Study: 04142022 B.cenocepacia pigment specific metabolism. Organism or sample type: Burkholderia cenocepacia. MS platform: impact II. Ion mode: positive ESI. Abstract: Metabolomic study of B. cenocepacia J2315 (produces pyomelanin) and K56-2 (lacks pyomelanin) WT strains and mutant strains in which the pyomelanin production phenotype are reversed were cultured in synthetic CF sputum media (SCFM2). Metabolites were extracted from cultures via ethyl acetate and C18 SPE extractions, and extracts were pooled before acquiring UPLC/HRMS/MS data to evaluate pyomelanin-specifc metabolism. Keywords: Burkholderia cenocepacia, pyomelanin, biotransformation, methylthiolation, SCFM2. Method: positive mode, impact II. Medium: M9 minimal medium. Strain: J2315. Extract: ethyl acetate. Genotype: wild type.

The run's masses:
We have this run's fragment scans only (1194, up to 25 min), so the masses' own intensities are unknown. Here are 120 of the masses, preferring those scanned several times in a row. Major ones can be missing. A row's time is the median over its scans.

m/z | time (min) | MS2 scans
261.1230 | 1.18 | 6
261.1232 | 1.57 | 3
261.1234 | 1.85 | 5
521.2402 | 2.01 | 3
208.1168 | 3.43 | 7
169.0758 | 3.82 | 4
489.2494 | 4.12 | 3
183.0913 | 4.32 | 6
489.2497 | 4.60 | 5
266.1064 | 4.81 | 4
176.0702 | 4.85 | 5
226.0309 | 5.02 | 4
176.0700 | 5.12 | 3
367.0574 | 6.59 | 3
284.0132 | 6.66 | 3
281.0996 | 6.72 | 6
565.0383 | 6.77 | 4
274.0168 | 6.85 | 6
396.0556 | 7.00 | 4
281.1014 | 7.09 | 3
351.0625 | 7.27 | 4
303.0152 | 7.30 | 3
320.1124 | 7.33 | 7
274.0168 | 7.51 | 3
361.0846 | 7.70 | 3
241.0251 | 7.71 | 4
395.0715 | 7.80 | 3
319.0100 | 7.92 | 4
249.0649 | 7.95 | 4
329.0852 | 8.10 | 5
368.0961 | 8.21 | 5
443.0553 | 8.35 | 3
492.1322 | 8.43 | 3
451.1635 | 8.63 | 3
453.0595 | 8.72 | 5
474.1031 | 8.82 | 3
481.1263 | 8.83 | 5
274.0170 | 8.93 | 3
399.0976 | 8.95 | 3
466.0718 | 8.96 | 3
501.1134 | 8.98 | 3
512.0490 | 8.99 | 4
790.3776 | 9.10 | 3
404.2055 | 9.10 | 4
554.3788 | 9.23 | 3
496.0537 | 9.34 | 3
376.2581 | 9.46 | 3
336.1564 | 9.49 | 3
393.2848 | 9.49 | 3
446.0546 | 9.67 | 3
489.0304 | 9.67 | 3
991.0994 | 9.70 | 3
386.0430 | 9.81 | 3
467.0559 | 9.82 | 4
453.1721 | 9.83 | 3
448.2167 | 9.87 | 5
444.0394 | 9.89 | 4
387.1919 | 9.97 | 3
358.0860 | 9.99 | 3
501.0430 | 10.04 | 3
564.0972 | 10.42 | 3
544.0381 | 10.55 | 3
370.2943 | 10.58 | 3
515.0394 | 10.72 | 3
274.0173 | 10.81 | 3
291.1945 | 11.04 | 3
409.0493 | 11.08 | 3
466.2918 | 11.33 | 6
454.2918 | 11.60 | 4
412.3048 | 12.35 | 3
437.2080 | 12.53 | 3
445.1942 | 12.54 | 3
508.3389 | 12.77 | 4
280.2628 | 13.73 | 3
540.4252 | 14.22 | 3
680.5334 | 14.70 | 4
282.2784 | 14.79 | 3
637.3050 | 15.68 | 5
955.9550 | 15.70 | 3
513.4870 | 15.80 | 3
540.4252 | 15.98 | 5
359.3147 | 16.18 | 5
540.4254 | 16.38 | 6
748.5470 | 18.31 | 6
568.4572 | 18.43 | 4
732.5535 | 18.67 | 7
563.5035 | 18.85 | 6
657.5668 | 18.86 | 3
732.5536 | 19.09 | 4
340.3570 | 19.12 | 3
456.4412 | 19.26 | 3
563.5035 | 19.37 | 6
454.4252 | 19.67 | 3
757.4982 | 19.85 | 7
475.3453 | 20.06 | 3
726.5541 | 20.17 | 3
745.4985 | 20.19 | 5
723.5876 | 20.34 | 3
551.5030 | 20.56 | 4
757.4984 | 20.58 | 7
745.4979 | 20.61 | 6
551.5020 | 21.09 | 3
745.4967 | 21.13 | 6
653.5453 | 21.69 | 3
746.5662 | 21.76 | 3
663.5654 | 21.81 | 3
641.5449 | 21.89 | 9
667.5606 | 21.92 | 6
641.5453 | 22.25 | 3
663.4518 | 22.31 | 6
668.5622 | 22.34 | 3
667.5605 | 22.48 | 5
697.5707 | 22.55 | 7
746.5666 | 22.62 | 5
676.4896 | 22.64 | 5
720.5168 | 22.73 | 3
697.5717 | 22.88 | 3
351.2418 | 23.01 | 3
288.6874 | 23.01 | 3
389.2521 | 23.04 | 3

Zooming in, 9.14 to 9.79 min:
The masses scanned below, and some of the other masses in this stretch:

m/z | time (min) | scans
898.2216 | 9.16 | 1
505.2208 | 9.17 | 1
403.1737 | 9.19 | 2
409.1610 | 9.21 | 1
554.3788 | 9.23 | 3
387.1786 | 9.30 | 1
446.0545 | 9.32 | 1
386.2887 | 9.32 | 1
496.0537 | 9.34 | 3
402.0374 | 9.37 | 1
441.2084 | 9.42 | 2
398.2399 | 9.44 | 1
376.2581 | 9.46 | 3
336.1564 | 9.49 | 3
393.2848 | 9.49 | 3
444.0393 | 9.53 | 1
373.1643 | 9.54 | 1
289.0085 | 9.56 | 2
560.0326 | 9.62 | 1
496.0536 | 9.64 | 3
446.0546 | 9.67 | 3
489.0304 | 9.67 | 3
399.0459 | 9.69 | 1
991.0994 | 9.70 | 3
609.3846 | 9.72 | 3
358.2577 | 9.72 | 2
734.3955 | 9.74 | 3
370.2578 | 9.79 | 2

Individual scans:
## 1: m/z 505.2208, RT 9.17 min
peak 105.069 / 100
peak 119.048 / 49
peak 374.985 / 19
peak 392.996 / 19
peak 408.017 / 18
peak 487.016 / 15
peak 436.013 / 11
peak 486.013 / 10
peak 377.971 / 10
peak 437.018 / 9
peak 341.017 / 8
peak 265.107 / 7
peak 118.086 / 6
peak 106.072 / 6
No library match. No formula scored well. Fragments with one fitting formula: 118.086 C5H12NO2+, 105.069 C8H9+.

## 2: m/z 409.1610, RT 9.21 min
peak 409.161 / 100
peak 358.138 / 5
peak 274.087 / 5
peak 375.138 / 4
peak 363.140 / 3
The ion is C22H26NaO6+. This ion alone may not settle the call.

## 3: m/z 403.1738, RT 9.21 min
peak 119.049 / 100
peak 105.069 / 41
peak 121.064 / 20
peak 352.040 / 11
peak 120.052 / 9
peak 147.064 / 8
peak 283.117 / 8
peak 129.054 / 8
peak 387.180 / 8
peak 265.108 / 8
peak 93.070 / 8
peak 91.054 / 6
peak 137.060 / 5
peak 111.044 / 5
C22H27O7+; most likely C22H26O7 as [M+H]+. No structure assigned. (p = 0.96). Likely class: Benzene and substituted derivatives.
Ranked candidates for C22H26O7 [M+H]+:
  0.06 Cc1ccc(C2OC3COC(c4ccc(CO)cc4)OC3C(C(O)CO)O2)cc1 (in silico)
  0.04 Cc1ccc(C2OCC3OC(c4ccc(CO)cc4)OC(C(O)CO)C3O2)cc1 (in silico)
  0.04 Cc1ccc(C(=O)OCC(O)C(O)C(O)C2COC(c3ccc(C)cc3)O2)cc1 (in silico)
  0.86 none of these
Assigned peaks:
  283.117 C14H19O6+
  265.108 C14H17O5+
  147.064 C6H11O4+
  137.060 C8H9O2+
  129.054 C6H9O3+
  121.064 C8H9O+
  119.049 C8H7O+
  111.044 C6H7O2+
  105.069 C8H9+
  93.070 C7H9+
  91.054 C7H7+

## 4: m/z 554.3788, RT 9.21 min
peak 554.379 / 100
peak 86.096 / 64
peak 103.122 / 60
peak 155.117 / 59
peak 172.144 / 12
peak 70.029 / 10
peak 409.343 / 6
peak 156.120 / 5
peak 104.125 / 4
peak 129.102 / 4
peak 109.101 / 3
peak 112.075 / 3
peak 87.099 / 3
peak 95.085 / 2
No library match. Formula candidates: C29H52N3O7+ 0.20. Fragments with one fitting formula: 103.122 C5H15N2+, 86.096 C5H12N+, 70.029 C3H4NO+.

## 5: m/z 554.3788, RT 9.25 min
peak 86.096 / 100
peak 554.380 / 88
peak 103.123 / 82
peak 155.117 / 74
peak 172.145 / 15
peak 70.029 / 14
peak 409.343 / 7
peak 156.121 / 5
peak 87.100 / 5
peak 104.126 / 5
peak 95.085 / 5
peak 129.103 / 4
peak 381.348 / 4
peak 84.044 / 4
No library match. Formula candidates: C29H52N3O7+ 0.23. Fragments with one fitting formula: 103.123 C5H15N2+, 86.096 C5H12N+, 70.029 C3H4NO+.

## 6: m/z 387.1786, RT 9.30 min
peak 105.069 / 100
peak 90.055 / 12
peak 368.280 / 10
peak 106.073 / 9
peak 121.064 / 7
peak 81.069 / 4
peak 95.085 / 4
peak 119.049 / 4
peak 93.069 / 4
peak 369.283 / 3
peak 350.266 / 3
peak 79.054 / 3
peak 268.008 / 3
C22H27O6+; most likely C22H26O6 as [M+H]+. No structure assigned. (p = 0.90).
Ranked candidates for C22H26O6 [M+H]+:
  0.51 Cc1ccc(C2OC3COC(c4ccc(C)cc4)OC3C(C(O)CO)O2)cc1
  0.05 Cc1ccc(C2OCC(C3OC(c4ccc(C)cc4)OC3C(O)CO)O2)cc1
  0.04 Cc1ccc(C2OCC(C(O)C(O)C3COC(c4ccc(C)cc4)O3)O2)cc1
  0.40 none of these
Assigned peaks:
  121.064 C8H9O+
  119.049 C8H7O+
  105.069 C8H9+
  95.085 C7H11+
  81.069 C6H9+

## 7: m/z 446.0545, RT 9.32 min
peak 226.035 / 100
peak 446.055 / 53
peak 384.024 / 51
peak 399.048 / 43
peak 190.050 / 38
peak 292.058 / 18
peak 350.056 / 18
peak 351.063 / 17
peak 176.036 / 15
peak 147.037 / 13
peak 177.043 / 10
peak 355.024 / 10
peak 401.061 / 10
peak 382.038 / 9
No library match. Formula candidates: C20H18NO7P2+ 0.33.

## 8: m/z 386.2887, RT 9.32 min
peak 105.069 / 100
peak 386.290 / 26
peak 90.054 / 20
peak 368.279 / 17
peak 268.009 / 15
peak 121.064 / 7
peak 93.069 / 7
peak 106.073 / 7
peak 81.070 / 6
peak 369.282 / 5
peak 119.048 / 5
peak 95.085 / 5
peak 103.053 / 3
C21H40NO5+; most likely C21H39NO5 as [M+H]+. No structure assigned. (p = 0.92).
Assigned peaks:
  386.290 C21H40NO5+ precursor
  368.279 C21H38NO4+ (H2O lost)
  121.064 C8H9O+
  119.048 C8H7O+
  105.069 C8H9+
  95.085 C7H11+
  93.069 C7H9+
  90.054 C3H8NO2+
  81.070 C6H9+

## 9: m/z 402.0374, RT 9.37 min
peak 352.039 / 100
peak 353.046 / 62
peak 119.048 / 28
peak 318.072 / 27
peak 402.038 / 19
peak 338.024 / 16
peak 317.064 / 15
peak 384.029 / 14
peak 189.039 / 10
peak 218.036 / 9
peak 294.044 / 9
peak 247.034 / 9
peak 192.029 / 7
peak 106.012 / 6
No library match. Formula candidates: C17H12N3O7S+ 0.37.

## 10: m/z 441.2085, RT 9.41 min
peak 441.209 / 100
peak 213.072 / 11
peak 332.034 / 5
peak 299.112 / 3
C20H34NaO9+; most likely C20H34O9 as [M+Na]+. No structure assigned. A better scan would help confirm this. (p = 0.90).
Assigned peaks:
  441.209 C20H34NaO9+ precursor
  299.112 C14H19O7+
  213.072 C8H14NaO5+

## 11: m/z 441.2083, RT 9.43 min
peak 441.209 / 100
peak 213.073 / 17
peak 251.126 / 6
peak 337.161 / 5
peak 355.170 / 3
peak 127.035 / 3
C20H34NaO9+; most likely C20H34O9 as [M+Na]+. No structure assigned. (p = 0.95).
Assigned peaks:
  441.209 C20H34NaO9+ precursor
  355.170 C16H28NaO7+ (C4H6O2 lost)
  337.161 C16H26NaO6+
  213.073 C8H14NaO5+

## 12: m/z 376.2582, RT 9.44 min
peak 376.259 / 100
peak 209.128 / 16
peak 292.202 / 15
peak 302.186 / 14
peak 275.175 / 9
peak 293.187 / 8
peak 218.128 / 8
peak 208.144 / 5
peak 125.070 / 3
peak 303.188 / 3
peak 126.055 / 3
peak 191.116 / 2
[M+H]+ of C21H33N3O3, probably CC(C)(C)C(=O)Nc1cc(NC(=O)C(C)(C)C)cc(NC(=O)C(C)(C)C)c1. (p = 0.71). Likely class: Benzene and substituted derivatives.
Ranked candidates for C21H33N3O3 [M+H]+:
  0.71 CC(C)(C)C(=O)Nc1cc(NC(=O)C(C)(C)C)cc(NC(=O)C(C)(C)C)c1
  0.29 none of these
Assigned peaks:
  376.259 C21H34N3O3+ precursor
  302.186 C17H24N3O2+ (C4H10O lost)
  293.187 C19H23N3+•
  292.202 C16H26N3O2+ (piece *Nc1cc(NC(=O)C(C)(C)C)cc(NC(=O)C(C)(C)C)c1)
  275.175 C16H23N2O2+ (piece *c1cc(NC(=O)C(C)(C)C)cc(NC(=O)C(C)(C)C)c1)
  218.128 C12H16N3O+
  209.128 C11H17N2O2+
  208.144 C11H18N3O+
  126.055 C6H8NO2+
  125.070 C6H9N2O+

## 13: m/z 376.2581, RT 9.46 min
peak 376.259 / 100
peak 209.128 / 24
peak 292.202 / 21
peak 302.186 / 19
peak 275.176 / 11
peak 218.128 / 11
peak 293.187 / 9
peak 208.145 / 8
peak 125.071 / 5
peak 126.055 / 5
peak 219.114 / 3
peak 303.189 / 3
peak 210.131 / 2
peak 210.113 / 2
[M+H]+ of C21H33N3O3, probably CC(C)(C)C(=O)Nc1cc(NC(=O)C(C)(C)C)cc(NC(=O)C(C)(C)C)c1. (p = 0.71). Likely class: Benzene and substituted derivatives.
Ranked candidates for C21H33N3O3 [M+H]+:
  0.71 CC(C)(C)C(=O)Nc1cc(NC(=O)C(C)(C)C)cc(NC(=O)C(C)(C)C)c1
  0.29 none of these
Assigned peaks:
  376.259 C21H34N3O3+ precursor
  302.186 C17H24N3O2+ (C4H10O lost)
  293.187 C16H25N2O3+ (C5H9N lost)
  292.202 C16H26N3O2+ (piece *Nc1cc(NC(=O)C(C)(C)C)cc(NC(=O)C(C)(C)C)c1)
  275.176 C16H23N2O2+ (piece *c1cc(NC(=O)C(C)(C)C)cc(NC(=O)C(C)(C)C)c1)
  219.114 C12H15N2O2+
  218.128 C12H16N3O+
  210.113 C11H16NO3+
  209.128 C11H17N2O2+
  208.145 C11H18N3O+
  126.055 C6H8NO2+
  125.071 C6H9N2O+

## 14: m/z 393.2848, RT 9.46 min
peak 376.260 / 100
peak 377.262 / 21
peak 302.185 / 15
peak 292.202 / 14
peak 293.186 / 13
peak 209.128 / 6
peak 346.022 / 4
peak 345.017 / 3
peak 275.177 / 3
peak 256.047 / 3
Appears at about the same time as scan 12, and together they fit one molecule, C21H33N3O3, as [M+H]+ there and [M+NH4]+ here. Tentatively CC(C)(C)C(=O)Nc1cc(NC(=O)C(C)(C)C)cc(NC(=O)C(C)(C)C)c1 (C21H33N3O3, [M+NH4]+). (p = 0.67). Likely class: Benzene and substituted derivatives.
Ranked candidates for C21H33N3O3 [M+NH4]+:
  0.67 CC(C)(C)C(=O)Nc1cc(NC(=O)C(C)(C)C)cc(NC(=O)C(C)(C)C)c1
  0.05 N-[3,5-bis(2-methylbutanoylamino)phenyl]-2-methylbutanamide, CCC(C)C(=O)Nc1cc(NC(=O)C(C)CC)cc(NC(=O)C(C)CC)c1
  0.28 none of these
Assigned peaks:
  376.260 C21H34N3O3+ (NH3 lost)
  302.185 C19H26O3+•
  293.186 C16H25N2O3+
  292.202 C16H26N3O2+
  209.128 C11H17N2O2+

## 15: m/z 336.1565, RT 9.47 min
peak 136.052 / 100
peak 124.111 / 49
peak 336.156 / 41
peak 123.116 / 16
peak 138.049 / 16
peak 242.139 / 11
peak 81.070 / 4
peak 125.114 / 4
Tentative composition C15H27ClNO5+. (p = 0.50).
Ranked candidates for C15H26ClNO5 [M+H]+:
  0.15 CC1(C)CC(OC(=O)CCC(=O)O)CC(C)(C)N1OCCCl (in silico)
  0.85 none of these
Assigned peaks:
  336.156 C15H27ClNO5+ precursor
  242.139 C12H20NO4+ (C3H7ClO lost)
  136.052 C5H11ClNO+
  124.111 C8H14N+
  123.116 C9H15+
  81.070 C6H9+

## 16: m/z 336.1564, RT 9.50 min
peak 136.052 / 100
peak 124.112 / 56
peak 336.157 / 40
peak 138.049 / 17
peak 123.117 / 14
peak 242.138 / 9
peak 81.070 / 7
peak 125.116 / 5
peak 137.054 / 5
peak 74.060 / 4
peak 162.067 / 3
Tentative composition C15H27ClNO5+. (p = 0.50).
Ranked candidates for C15H26ClNO5 [M+H]+:
  0.15 CC1(C)CC(OC(=O)CCC(=O)O)CC(C)(C)N1OCCCl (in silico)
  0.85 none of these
Assigned peaks:
  336.157 C15H27ClNO5+ precursor
  242.138 C12H20NO4+ (C3H7ClO lost)
  136.052 C5H11ClNO+
  124.112 C8H14N+
  123.117 C9H15+
  81.070 C6H9+
  74.060 C3H8NO+

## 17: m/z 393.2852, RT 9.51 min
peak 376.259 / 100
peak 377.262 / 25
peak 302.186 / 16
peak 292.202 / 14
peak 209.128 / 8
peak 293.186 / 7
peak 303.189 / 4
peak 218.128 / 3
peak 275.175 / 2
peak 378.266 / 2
Appears at about the same time as scan 12, and together they fit one molecule, C21H33N3O3, as [M+H]+ there and [M+NH4]+ here. Tentatively CC(C)(C)C(=O)Nc1cc(NC(=O)C(C)(C)C)cc(NC(=O)C(C)(C)C)c1 (C21H33N3O3, [M+NH4]+). (p = 0.67). Likely class: Benzene and substituted derivatives.
Ranked candidates for C21H33N3O3 [M+NH4]+:
  0.67 CC(C)(C)C(=O)Nc1cc(NC(=O)C(C)(C)C)cc(NC(=O)C(C)(C)C)c1
  0.05 N-[3,5-bis(2-methylbutanoylamino)phenyl]-2-methylbutanamide, CCC(C)C(=O)Nc1cc(NC(=O)C(C)CC)cc(NC(=O)C(C)CC)c1
  0.28 none of these
Assigned peaks:
  376.259 C21H34N3O3+ (NH3 lost)
  302.186 C19H26O3+•
  293.186 C16H25N2O3+
  292.202 C16H26N3O2+
  209.128 C11H17N2O2+

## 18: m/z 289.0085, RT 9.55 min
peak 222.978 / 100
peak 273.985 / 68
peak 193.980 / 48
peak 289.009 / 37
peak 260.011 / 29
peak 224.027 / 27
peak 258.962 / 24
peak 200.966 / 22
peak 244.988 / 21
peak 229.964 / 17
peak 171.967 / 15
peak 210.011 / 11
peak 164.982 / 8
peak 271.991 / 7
Reads as inorganic or metal-containing ion. (p = 0.80)

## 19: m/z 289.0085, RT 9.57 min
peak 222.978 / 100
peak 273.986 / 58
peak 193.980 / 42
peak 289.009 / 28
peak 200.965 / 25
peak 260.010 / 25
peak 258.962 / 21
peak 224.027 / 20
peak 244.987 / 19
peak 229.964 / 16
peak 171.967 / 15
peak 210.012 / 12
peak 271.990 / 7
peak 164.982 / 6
Reads as inorganic or metal-containing ion. (p = 0.80)

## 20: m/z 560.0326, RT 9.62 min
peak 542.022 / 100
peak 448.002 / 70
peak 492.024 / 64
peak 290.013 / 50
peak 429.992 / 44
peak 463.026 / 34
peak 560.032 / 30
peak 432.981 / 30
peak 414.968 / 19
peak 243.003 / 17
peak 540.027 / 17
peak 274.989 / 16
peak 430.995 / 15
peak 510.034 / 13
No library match. No formula scored well. Precursor loses H2O to 542.022, HF to 540.027.

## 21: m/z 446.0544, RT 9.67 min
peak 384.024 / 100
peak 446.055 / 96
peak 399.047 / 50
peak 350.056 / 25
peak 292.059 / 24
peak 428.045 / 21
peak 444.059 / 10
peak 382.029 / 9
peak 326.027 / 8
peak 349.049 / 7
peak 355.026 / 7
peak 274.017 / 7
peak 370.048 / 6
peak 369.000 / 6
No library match. Formula candidates: C20H18NO7P2+ 0.28. Precursor loses H2O to 428.045.

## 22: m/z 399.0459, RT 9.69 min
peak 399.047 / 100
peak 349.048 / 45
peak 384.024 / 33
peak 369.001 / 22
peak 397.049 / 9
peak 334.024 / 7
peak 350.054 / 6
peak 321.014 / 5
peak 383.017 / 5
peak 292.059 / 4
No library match. Formula candidates: C21H12NaO7+ 0.16.

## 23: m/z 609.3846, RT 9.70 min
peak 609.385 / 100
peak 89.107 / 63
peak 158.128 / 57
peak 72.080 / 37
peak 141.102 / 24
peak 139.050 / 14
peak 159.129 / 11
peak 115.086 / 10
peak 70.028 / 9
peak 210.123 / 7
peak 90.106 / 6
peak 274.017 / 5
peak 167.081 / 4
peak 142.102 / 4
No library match. No formula scored well. Fragments with one fitting formula: 115.086 C5H11N2O+, 89.107 C4H13N2+, 72.080 C4H10N+, 70.028 C3H4NO+.

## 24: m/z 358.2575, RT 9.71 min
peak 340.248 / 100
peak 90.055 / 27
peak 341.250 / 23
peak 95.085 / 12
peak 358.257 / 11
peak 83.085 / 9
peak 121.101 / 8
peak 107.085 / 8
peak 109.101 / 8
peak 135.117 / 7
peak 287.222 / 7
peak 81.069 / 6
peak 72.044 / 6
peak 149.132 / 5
C19H36NO5+; most likely C19H35NO5 as [M+H]+. No structure assigned. (p = 0.99).
Ranked candidates for C19H35NO5 [M+H]+:
  0.17 O=C(O)CCCCCCCCCCCCCCC(=O)NCCC(=O)O (in silico)
  0.83 none of these
Assigned peaks:
  358.257 C19H36NO5+ precursor
  340.248 C19H34NO4+ (H2O lost)
  287.222 C16H31O4+ (C3H5NO lost)
  149.132 C11H17+
  135.117 C10H15+
  121.101 C9H13+
  109.101 C8H13+
  107.085 C8H11+
  95.085 C7H11+
  90.055 C3H8NO2+
  83.085 C6H11+
  81.069 C6H9+
  72.044 C3H6NO+

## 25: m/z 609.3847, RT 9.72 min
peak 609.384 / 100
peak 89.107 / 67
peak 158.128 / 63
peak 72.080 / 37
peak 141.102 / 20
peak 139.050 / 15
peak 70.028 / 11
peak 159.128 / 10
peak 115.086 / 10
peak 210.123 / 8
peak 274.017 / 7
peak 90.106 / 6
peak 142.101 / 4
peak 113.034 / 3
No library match. No formula scored well. Fragments with one fitting formula: 158.128 C7H16N3O+, 115.086 C5H11N2O+, 113.034 C4H5N2O2+, 89.107 C4H13N2+, 72.080 C4H10N+, 70.028 C3H4NO+.

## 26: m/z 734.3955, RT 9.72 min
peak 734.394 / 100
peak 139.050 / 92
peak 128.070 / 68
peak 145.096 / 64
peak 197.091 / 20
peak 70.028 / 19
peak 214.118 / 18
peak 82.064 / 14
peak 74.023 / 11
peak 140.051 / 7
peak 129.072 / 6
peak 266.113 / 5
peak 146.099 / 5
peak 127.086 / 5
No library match. No formula scored well. Fragments with one fitting formula: 145.096 C6H13N2O2+, 139.050 C6H7N2O2+, 82.064 C5H8N+, 74.023 C2H4NO2+, 70.028 C3H4NO+.

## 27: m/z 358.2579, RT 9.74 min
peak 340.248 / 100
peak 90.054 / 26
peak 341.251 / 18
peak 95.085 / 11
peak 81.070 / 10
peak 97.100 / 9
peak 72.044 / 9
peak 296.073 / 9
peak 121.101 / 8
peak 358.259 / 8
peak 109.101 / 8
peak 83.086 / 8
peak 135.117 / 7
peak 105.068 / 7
C19H36NO5+; most likely C19H35NO5 as [M+H]+. No structure assigned. (p = 0.97).
Ranked candidates for C19H35NO5 [M+H]+:
  0.17 O=C(O)CCCCCCCCCCCCCCC(=O)NCCC(=O)O (in silico)
  0.83 none of these
Assigned peaks:
  358.259 C19H36NO5+ precursor
  340.248 C19H34NO4+ (H2O lost)
  135.117 C10H15+
  121.101 C9H13+
  109.101 C8H13+
  97.100 C7H13+
  95.085 C7H11+
  90.054 C3H8NO2+
  83.086 C6H11+
  81.070 C6H9+
  72.044 C3H6NO+

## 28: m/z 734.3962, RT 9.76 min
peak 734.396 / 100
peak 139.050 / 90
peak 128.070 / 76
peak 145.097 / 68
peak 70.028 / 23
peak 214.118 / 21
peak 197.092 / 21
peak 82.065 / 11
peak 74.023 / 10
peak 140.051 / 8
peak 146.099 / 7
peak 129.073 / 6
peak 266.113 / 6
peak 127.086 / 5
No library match. No formula scored well. Fragments with one fitting formula: 145.097 C6H13N2O2+, 139.050 C6H7N2O2+, 82.065 C5H8N+, 74.023 C2H4NO2+, 70.028 C3H4NO+.

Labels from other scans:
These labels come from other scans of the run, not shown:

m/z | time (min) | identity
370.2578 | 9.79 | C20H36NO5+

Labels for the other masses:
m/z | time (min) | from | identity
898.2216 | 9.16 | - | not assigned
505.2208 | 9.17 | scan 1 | not assigned
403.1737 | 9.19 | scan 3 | probably C22H26O7 [M+H]+
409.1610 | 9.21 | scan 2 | probably C22H26NaO6+
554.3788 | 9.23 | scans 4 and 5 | not assigned
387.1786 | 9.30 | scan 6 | probably C22H26O6 [M+H]+
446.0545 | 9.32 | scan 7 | not assigned
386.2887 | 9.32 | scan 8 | probably C21H39NO5 [M+H]+
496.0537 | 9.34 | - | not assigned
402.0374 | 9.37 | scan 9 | not assigned
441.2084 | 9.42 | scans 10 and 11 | probably C20H34O9 [M+Na]+
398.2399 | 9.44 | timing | probably [M+Na]+ of the molecule that gives 376.2581 (C21H33N3O3), usually a lab contaminant
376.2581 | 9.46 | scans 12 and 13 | likely CC(C)(C)C(=O)Nc1cc(NC(=O)C(C)(C)C)cc(NC(=O)C(C)(C)C)c1, C21H33N3O3 [M+H]+, usually a lab contaminant
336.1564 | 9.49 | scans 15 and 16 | tentatively C15H27ClNO5+
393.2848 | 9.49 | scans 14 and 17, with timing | probably [M+NH4]+ of the molecule that gives 376.2581 (C21H33N3O3), usually a lab contaminant
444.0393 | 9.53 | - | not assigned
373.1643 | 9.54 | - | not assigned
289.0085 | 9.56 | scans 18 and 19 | probably an inorganic or metal-containing ion
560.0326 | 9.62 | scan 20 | not assigned
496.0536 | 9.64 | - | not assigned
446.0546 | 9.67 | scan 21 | not assigned
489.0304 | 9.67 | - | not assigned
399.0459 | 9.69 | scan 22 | not assigned
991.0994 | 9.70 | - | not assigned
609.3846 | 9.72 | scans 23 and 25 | not assigned
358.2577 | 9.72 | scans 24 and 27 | probably C19H35NO5 [M+H]+
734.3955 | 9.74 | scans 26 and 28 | not assigned

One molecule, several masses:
- At 9.46 min, 3 masses probably come from one molecule, likely CC(C)(C)C(=O)Nc1cc(NC(=O)C(C)(C)C)cc(NC(=O)C(C)(C)C)c1 (C21H33N3O3), usually a lab contaminant: 376.2581 [M+H]+, 398.2399 [M+Na]+ and 393.2848 [M+NH4]+.